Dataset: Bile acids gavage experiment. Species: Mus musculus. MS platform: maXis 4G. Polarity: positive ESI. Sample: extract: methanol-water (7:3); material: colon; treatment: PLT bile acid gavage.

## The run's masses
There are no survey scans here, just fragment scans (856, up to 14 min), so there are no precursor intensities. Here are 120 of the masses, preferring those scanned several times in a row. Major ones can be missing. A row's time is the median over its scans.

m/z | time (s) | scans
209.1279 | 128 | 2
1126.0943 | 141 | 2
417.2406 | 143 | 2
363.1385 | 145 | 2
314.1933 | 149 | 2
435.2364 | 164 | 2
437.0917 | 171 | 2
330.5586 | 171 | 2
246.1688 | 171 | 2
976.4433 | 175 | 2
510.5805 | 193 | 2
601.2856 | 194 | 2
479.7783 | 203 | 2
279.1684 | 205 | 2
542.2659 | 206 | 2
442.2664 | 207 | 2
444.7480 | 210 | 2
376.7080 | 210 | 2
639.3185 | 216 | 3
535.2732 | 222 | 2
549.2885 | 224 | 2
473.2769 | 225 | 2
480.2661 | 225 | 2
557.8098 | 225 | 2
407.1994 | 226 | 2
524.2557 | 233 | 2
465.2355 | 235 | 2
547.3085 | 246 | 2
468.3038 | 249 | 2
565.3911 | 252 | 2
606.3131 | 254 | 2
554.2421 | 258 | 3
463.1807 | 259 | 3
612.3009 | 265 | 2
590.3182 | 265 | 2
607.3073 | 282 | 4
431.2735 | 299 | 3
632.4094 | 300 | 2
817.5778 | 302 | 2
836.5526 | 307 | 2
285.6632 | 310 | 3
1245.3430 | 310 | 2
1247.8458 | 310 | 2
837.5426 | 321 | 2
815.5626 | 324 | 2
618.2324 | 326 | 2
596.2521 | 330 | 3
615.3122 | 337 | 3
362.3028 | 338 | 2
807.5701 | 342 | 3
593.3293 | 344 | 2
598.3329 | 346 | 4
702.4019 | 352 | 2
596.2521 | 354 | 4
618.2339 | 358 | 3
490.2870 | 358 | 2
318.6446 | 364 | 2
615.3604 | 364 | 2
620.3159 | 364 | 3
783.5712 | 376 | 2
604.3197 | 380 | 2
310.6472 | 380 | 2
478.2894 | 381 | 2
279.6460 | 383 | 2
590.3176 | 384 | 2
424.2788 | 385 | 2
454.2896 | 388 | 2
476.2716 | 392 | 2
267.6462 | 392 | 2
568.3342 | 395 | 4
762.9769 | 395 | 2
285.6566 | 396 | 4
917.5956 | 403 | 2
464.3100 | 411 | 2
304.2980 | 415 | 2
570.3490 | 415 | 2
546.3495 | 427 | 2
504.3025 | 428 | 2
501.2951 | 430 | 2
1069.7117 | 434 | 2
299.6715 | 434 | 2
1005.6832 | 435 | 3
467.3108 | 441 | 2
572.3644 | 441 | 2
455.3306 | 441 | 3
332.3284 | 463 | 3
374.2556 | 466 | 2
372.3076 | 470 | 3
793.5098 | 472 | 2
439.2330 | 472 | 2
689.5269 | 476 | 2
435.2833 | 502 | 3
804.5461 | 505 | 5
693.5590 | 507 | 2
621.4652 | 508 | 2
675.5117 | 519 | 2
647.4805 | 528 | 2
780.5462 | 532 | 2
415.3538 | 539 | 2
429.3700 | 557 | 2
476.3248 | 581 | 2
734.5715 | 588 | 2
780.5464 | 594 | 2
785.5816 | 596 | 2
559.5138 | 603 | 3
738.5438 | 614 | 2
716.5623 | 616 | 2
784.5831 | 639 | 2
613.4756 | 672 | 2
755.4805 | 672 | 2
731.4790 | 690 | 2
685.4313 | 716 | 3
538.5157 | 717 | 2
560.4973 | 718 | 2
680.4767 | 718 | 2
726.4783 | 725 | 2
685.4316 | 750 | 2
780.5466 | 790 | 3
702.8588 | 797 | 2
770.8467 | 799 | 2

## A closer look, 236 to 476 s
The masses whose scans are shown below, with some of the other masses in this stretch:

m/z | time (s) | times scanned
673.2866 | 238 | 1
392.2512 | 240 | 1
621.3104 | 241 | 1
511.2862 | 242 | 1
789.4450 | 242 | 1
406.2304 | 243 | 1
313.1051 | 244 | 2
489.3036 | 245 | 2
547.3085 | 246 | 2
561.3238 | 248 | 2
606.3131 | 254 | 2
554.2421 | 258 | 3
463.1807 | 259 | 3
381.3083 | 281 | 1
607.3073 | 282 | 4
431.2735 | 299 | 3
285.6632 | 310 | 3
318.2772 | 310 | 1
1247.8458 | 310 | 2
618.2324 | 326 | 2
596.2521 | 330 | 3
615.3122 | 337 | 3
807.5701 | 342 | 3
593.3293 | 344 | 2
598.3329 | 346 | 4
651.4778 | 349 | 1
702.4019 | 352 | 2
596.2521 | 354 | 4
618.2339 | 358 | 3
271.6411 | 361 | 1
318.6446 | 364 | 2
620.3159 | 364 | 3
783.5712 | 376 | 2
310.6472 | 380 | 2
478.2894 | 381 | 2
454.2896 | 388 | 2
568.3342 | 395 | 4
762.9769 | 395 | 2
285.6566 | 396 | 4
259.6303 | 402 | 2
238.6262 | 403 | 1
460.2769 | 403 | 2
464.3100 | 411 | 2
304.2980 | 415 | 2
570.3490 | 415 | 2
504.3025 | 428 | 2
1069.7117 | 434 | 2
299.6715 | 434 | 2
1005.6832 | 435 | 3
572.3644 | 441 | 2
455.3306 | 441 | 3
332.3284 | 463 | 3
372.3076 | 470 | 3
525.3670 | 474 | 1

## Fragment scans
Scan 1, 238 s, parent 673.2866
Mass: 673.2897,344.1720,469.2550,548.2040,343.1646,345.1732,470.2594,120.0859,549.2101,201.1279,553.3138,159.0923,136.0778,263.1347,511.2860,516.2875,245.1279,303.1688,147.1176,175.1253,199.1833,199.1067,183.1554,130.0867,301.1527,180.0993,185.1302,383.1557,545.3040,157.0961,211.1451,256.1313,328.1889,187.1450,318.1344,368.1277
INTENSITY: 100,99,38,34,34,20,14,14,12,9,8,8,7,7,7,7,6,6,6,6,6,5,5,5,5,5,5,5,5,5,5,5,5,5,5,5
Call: By mass alone: 159.0923 C10H11N2+, 130.0867 C6H12NO2+.

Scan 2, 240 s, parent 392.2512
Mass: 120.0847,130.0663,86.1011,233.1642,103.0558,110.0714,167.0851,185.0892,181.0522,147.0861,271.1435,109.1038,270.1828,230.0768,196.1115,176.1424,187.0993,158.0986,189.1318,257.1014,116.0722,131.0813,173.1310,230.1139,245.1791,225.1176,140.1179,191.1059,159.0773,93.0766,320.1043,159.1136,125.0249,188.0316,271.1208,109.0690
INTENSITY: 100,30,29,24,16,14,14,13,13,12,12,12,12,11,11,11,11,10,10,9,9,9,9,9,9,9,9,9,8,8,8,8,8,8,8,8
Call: Composition C21H34N3O4+; not identified further. This scan alone may not settle the call. Much of the strong signal is not assigned to this ion.

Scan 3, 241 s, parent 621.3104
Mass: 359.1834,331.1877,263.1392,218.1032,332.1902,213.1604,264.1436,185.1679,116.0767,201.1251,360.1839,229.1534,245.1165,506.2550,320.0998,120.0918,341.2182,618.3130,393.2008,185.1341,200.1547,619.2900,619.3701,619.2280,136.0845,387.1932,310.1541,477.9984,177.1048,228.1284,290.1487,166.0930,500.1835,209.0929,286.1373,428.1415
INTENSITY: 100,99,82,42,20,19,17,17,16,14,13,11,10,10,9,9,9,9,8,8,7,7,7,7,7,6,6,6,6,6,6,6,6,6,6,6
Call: Ion C30H45N4O10+, likely [M+H]+ of C30H44N4O10; structure open. This scan alone may not settle the call. Confidence 0.83.
Fragment ions: 209.0929: C10H13N2O3+ | 213.1604: C11H21N2O2+ | 218.1032: C9H16NO5+ | 245.1165: C13H15N3O2+• | 263.1392: C14H19N2O3+ | 331.1877: C15H27N2O6+

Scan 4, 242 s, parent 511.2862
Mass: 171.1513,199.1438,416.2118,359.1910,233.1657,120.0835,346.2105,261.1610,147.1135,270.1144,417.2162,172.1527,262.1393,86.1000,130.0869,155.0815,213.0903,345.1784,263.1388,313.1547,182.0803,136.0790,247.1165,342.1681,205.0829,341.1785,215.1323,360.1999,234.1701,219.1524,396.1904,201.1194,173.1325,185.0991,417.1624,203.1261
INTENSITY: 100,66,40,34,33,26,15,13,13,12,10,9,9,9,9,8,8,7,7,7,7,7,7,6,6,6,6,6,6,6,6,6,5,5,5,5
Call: Tentative composition C26H40N4NaO5+. Another ion of the same compound would help confirm this.

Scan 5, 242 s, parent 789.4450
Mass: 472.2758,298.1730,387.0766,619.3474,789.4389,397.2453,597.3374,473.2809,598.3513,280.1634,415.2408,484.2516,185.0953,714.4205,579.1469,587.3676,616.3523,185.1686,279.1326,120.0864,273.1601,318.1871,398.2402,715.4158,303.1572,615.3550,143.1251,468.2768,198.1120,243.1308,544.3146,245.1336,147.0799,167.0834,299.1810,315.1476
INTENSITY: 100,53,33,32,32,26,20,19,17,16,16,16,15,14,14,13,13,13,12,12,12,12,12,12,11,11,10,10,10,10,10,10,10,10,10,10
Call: Ion C38H61N8O10+, likely [M+H]+ of C38H60N8O10; structure open. Confidence 0.88. Likely class: Polypeptides. This scan alone may not settle the call.
Fragment ions: 147.0799: C10H11O+ | 185.0953: C11H11N3+• | 198.1120: C10H16NO3+ | 245.1336: C19H17+ | 273.1601: C16H21N2O2+ | 298.1730: C9H24N5O6+ | 299.1810: C11H27N2O7+ | 303.1572: C14H19N6O2+ | 397.2453: C19H33N4O5+ | 484.2516: C20H34N7O7+ | 544.3146: C28H42N5O6+ | 714.4205: C36H56N7O8+ (loss of C2H5NO2) | 715.4158: C35H55N8O8+ (loss of C3H6O2)

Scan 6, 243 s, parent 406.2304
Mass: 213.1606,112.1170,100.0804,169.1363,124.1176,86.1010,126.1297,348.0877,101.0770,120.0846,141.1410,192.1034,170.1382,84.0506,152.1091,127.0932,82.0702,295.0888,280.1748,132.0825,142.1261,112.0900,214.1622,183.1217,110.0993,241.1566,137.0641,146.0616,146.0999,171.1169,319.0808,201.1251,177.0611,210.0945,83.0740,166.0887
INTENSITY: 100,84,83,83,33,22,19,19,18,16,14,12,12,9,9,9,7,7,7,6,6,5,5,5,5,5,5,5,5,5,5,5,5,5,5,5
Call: Tentative composition C21H32N3O5+. This scan alone may not settle the call. Much of the strong signal is not assigned to this ion.

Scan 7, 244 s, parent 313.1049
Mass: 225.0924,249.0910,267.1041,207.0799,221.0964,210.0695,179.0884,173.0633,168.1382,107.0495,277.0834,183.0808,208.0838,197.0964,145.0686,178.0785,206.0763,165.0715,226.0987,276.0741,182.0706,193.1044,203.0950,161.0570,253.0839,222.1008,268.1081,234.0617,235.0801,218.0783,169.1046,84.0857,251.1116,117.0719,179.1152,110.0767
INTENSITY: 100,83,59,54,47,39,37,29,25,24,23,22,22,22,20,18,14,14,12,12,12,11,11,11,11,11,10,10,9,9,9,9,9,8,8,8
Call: Composition C18H17O5+; not identified further. This scan alone may not settle the call.

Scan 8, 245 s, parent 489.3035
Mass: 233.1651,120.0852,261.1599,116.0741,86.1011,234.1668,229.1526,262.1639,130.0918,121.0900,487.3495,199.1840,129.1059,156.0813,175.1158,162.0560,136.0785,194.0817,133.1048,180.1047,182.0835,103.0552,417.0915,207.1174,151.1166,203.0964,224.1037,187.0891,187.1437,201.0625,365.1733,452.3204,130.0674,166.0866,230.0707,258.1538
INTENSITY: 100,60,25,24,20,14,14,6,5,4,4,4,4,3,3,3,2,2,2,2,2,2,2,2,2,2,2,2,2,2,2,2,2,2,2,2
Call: Composition C26H41N4O5+; not identified further. This scan alone may not settle the call.

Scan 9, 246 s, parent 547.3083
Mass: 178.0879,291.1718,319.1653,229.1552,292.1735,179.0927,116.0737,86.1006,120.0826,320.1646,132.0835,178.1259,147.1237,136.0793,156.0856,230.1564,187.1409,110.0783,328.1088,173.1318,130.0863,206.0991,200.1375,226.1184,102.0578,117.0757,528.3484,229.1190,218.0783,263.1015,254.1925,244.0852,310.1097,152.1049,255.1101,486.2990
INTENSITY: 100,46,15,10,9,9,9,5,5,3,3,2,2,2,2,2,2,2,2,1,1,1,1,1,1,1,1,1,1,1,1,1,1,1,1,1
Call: Composition C28H43N4O7+; not identified further. This scan alone may not settle the call.

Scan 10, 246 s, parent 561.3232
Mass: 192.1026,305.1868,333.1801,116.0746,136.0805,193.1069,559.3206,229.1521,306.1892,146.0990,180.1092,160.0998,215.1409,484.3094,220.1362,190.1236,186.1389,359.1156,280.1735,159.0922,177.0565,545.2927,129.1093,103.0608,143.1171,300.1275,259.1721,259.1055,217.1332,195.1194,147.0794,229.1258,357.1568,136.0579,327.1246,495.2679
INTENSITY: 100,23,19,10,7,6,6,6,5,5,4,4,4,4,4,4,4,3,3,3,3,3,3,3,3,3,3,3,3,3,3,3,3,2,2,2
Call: Ion C29H45N4O7+, likely [M+H]+ of C29H44N4O7; structure open. Confidence 0.89.
Fragment ions: 192.1026: C11H14NO2+ | 305.1868: C17H25N2O3+

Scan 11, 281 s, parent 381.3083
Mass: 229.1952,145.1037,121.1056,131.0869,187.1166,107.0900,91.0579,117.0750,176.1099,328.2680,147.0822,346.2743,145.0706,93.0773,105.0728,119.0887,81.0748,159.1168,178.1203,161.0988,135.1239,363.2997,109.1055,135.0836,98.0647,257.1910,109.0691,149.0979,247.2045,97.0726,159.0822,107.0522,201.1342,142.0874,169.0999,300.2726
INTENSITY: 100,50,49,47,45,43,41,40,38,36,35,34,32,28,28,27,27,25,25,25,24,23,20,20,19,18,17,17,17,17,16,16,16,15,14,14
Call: Tentative composition C22H41N2O3+. This spectrum alone may not be enough to confirm it. Much of the strong signal is not assigned to this ion.

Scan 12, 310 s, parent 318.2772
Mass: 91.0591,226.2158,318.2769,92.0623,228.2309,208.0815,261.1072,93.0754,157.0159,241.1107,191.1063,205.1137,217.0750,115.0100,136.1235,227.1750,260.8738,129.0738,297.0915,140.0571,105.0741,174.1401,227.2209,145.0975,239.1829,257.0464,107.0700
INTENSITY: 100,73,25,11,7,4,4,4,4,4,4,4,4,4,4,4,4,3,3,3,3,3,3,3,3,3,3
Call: Composition C21H36NO+; not identified further. This scan alone may not settle the call.

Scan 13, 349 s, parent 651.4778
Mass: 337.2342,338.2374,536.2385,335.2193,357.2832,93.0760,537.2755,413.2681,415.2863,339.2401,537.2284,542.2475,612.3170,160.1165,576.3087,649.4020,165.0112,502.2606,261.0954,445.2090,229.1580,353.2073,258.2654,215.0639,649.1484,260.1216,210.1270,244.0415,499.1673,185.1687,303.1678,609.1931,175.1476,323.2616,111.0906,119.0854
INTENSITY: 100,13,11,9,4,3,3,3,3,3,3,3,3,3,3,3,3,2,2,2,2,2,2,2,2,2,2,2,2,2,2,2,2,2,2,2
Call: Tentative composition C36H68NaO8+. Another ion of the same compound would help confirm this.

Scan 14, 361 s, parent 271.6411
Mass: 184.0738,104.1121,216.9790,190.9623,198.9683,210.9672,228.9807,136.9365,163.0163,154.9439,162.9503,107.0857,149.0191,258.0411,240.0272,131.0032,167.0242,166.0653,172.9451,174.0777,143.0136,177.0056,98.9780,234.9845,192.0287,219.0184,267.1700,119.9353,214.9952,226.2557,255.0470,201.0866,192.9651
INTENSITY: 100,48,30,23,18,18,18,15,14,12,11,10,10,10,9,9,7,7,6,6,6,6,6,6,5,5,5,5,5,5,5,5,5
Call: No confident match or formula.

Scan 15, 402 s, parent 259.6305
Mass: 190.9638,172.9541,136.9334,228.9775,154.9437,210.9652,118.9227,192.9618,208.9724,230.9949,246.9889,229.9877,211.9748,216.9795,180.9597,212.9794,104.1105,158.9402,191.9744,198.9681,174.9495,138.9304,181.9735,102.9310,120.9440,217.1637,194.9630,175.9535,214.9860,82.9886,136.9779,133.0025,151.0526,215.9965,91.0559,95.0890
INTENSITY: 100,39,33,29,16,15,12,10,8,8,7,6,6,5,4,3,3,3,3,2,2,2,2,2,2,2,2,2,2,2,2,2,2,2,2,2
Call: Likely inorganic or metal-containing ion. Confidence 0.80.

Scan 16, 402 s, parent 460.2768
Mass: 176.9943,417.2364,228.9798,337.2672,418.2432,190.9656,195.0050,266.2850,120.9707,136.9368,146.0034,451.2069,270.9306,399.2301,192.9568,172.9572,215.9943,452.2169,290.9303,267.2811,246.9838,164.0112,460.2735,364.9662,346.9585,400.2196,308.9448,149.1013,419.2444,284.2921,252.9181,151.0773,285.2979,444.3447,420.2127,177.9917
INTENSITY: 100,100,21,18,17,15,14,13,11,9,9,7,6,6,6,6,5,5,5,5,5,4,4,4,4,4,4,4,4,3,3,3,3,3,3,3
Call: Composition C21H44NNaO6P+; not identified further. This scan alone may not settle the call.

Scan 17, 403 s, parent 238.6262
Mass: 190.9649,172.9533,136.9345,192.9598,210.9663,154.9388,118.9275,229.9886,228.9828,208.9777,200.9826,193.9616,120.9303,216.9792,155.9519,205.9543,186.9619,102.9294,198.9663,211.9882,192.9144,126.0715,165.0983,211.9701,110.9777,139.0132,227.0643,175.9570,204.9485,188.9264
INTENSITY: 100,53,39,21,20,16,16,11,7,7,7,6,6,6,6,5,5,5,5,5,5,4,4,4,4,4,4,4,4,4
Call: Likely inorganic or metal-containing ion. Confidence 0.80.

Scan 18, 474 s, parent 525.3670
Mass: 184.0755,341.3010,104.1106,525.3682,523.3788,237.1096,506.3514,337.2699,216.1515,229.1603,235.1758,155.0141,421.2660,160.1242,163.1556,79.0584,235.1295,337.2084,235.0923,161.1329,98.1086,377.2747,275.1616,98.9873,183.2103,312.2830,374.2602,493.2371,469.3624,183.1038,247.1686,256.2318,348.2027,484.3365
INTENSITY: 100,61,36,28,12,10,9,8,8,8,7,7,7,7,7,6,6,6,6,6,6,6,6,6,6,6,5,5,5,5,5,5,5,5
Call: By mass alone: 163.1556 C6H19N4O+, 161.1329 C12H17+.

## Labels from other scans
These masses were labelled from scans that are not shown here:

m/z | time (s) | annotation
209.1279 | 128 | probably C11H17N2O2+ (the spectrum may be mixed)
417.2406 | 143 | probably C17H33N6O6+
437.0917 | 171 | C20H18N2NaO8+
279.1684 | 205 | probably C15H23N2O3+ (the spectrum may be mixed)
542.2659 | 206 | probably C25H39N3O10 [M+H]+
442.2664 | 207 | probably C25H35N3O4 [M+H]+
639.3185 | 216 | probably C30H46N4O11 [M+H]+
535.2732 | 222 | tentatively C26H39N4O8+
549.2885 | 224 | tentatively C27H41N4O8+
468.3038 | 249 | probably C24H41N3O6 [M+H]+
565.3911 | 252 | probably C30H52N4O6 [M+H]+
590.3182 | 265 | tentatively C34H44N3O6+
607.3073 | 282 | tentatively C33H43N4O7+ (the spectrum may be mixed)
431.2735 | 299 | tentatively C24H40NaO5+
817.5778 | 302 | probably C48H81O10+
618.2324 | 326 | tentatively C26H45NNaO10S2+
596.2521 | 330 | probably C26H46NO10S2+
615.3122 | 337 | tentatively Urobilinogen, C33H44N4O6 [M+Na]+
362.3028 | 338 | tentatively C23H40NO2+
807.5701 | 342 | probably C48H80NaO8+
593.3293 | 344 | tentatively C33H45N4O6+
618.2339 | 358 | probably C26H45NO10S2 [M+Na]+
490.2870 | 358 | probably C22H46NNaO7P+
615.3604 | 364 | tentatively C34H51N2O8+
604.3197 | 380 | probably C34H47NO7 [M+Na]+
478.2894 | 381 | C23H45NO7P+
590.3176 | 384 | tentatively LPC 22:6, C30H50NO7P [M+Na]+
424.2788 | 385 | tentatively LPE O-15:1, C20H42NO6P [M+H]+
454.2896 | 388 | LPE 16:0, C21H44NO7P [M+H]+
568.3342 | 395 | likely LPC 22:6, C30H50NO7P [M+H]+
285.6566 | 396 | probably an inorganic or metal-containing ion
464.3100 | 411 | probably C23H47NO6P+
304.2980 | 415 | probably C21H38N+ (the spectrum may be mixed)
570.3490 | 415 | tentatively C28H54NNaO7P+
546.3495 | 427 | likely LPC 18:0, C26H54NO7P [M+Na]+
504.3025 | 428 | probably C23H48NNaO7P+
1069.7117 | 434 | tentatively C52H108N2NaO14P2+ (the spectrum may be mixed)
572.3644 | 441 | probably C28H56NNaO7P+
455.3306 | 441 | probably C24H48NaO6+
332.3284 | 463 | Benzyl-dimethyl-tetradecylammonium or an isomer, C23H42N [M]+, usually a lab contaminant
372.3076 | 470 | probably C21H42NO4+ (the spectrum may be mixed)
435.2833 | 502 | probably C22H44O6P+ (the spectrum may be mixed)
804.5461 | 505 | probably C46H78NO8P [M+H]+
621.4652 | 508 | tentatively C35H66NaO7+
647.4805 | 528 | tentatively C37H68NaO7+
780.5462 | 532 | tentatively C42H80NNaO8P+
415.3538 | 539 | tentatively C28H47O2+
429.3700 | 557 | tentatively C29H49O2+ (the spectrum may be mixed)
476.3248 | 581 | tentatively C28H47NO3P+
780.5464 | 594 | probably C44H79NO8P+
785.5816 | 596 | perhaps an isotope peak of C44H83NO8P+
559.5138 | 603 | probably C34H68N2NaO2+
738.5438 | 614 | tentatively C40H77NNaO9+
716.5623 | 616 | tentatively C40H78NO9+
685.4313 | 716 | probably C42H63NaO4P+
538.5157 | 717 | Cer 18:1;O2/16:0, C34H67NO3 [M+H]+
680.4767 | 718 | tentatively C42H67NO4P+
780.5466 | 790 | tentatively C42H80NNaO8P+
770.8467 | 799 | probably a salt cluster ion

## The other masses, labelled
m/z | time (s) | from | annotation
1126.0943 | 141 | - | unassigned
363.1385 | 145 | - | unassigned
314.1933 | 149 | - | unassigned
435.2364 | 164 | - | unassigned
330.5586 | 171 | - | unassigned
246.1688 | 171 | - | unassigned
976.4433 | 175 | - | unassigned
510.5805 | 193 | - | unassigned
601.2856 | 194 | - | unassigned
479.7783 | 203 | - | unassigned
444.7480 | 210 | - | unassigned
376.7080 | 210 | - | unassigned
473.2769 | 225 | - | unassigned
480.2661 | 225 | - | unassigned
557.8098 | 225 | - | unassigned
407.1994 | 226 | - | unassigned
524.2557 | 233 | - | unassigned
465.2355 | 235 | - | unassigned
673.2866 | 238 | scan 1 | unassigned
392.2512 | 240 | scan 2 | probably C21H34N3O4+ (the spectrum may be mixed)
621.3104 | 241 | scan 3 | probably C30H44N4O10 [M+H]+
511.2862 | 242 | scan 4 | tentatively C26H40N4NaO5+
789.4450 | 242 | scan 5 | probably C38H60N8O10 [M+H]+
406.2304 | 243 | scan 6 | tentatively C21H32N3O5+ (the spectrum may be mixed)
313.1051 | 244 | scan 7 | probably C18H17O5+
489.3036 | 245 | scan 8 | probably C26H41N4O5+
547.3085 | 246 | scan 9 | probably C28H43N4O7+
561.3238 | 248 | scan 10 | probably C29H44N4O7 [M+H]+
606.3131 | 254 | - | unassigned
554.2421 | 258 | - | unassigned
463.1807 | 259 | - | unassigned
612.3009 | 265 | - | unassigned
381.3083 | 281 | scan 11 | tentatively C22H41N2O3+ (the spectrum may be mixed)
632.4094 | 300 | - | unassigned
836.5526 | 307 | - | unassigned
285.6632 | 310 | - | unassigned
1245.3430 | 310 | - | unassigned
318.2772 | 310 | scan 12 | probably C21H36NO+
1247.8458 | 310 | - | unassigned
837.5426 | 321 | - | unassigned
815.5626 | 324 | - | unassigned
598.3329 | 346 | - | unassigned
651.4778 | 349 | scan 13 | tentatively C36H68NaO8+
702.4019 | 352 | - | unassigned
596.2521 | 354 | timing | probably [M+H]+ of the molecule that gives 618.2339 (C26H45NO10S2)
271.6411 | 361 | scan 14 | unassigned
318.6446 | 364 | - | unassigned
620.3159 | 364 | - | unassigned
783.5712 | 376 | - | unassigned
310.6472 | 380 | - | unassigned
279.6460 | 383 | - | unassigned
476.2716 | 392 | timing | probably [M+Na]+ of the molecule that gives 454.2896 (LPE 16:0)
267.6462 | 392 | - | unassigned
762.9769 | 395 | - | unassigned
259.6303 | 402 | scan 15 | probably an inorganic or metal-containing ion
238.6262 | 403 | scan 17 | probably an inorganic or metal-containing ion
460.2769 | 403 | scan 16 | probably C21H44NNaO6P+
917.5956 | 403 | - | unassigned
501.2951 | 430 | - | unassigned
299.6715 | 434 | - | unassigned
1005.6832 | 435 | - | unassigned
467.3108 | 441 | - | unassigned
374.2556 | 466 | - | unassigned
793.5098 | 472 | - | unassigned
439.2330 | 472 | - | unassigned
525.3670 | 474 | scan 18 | unassigned
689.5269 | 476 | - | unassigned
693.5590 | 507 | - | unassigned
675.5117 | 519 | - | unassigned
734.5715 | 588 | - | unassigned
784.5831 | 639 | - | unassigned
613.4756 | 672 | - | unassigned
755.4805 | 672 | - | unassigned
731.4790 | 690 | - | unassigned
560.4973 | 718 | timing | probably [M+Na]+ of the molecule that gives 538.5157 (Cer 18:1;O2/16:0)
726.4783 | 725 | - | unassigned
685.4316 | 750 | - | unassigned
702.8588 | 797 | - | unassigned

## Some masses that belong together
- At 358 s, 2 masses probably come from one molecule, C26H45NO10S2: 618.2339 [M+Na]+ and 596.2521 [M+H]+.
- At 388 s, 2 masses probably come from one molecule, LPE 16:0 (C21H44NO7P): 454.2896 [M+H]+ and 476.2716 [M+Na]+.
- At 717 s, 2 masses probably come from one molecule, Cer 18:1;O2/16:0 (C34H67NO3): 538.5157 [M+H]+ and 560.4973 [M+Na]+.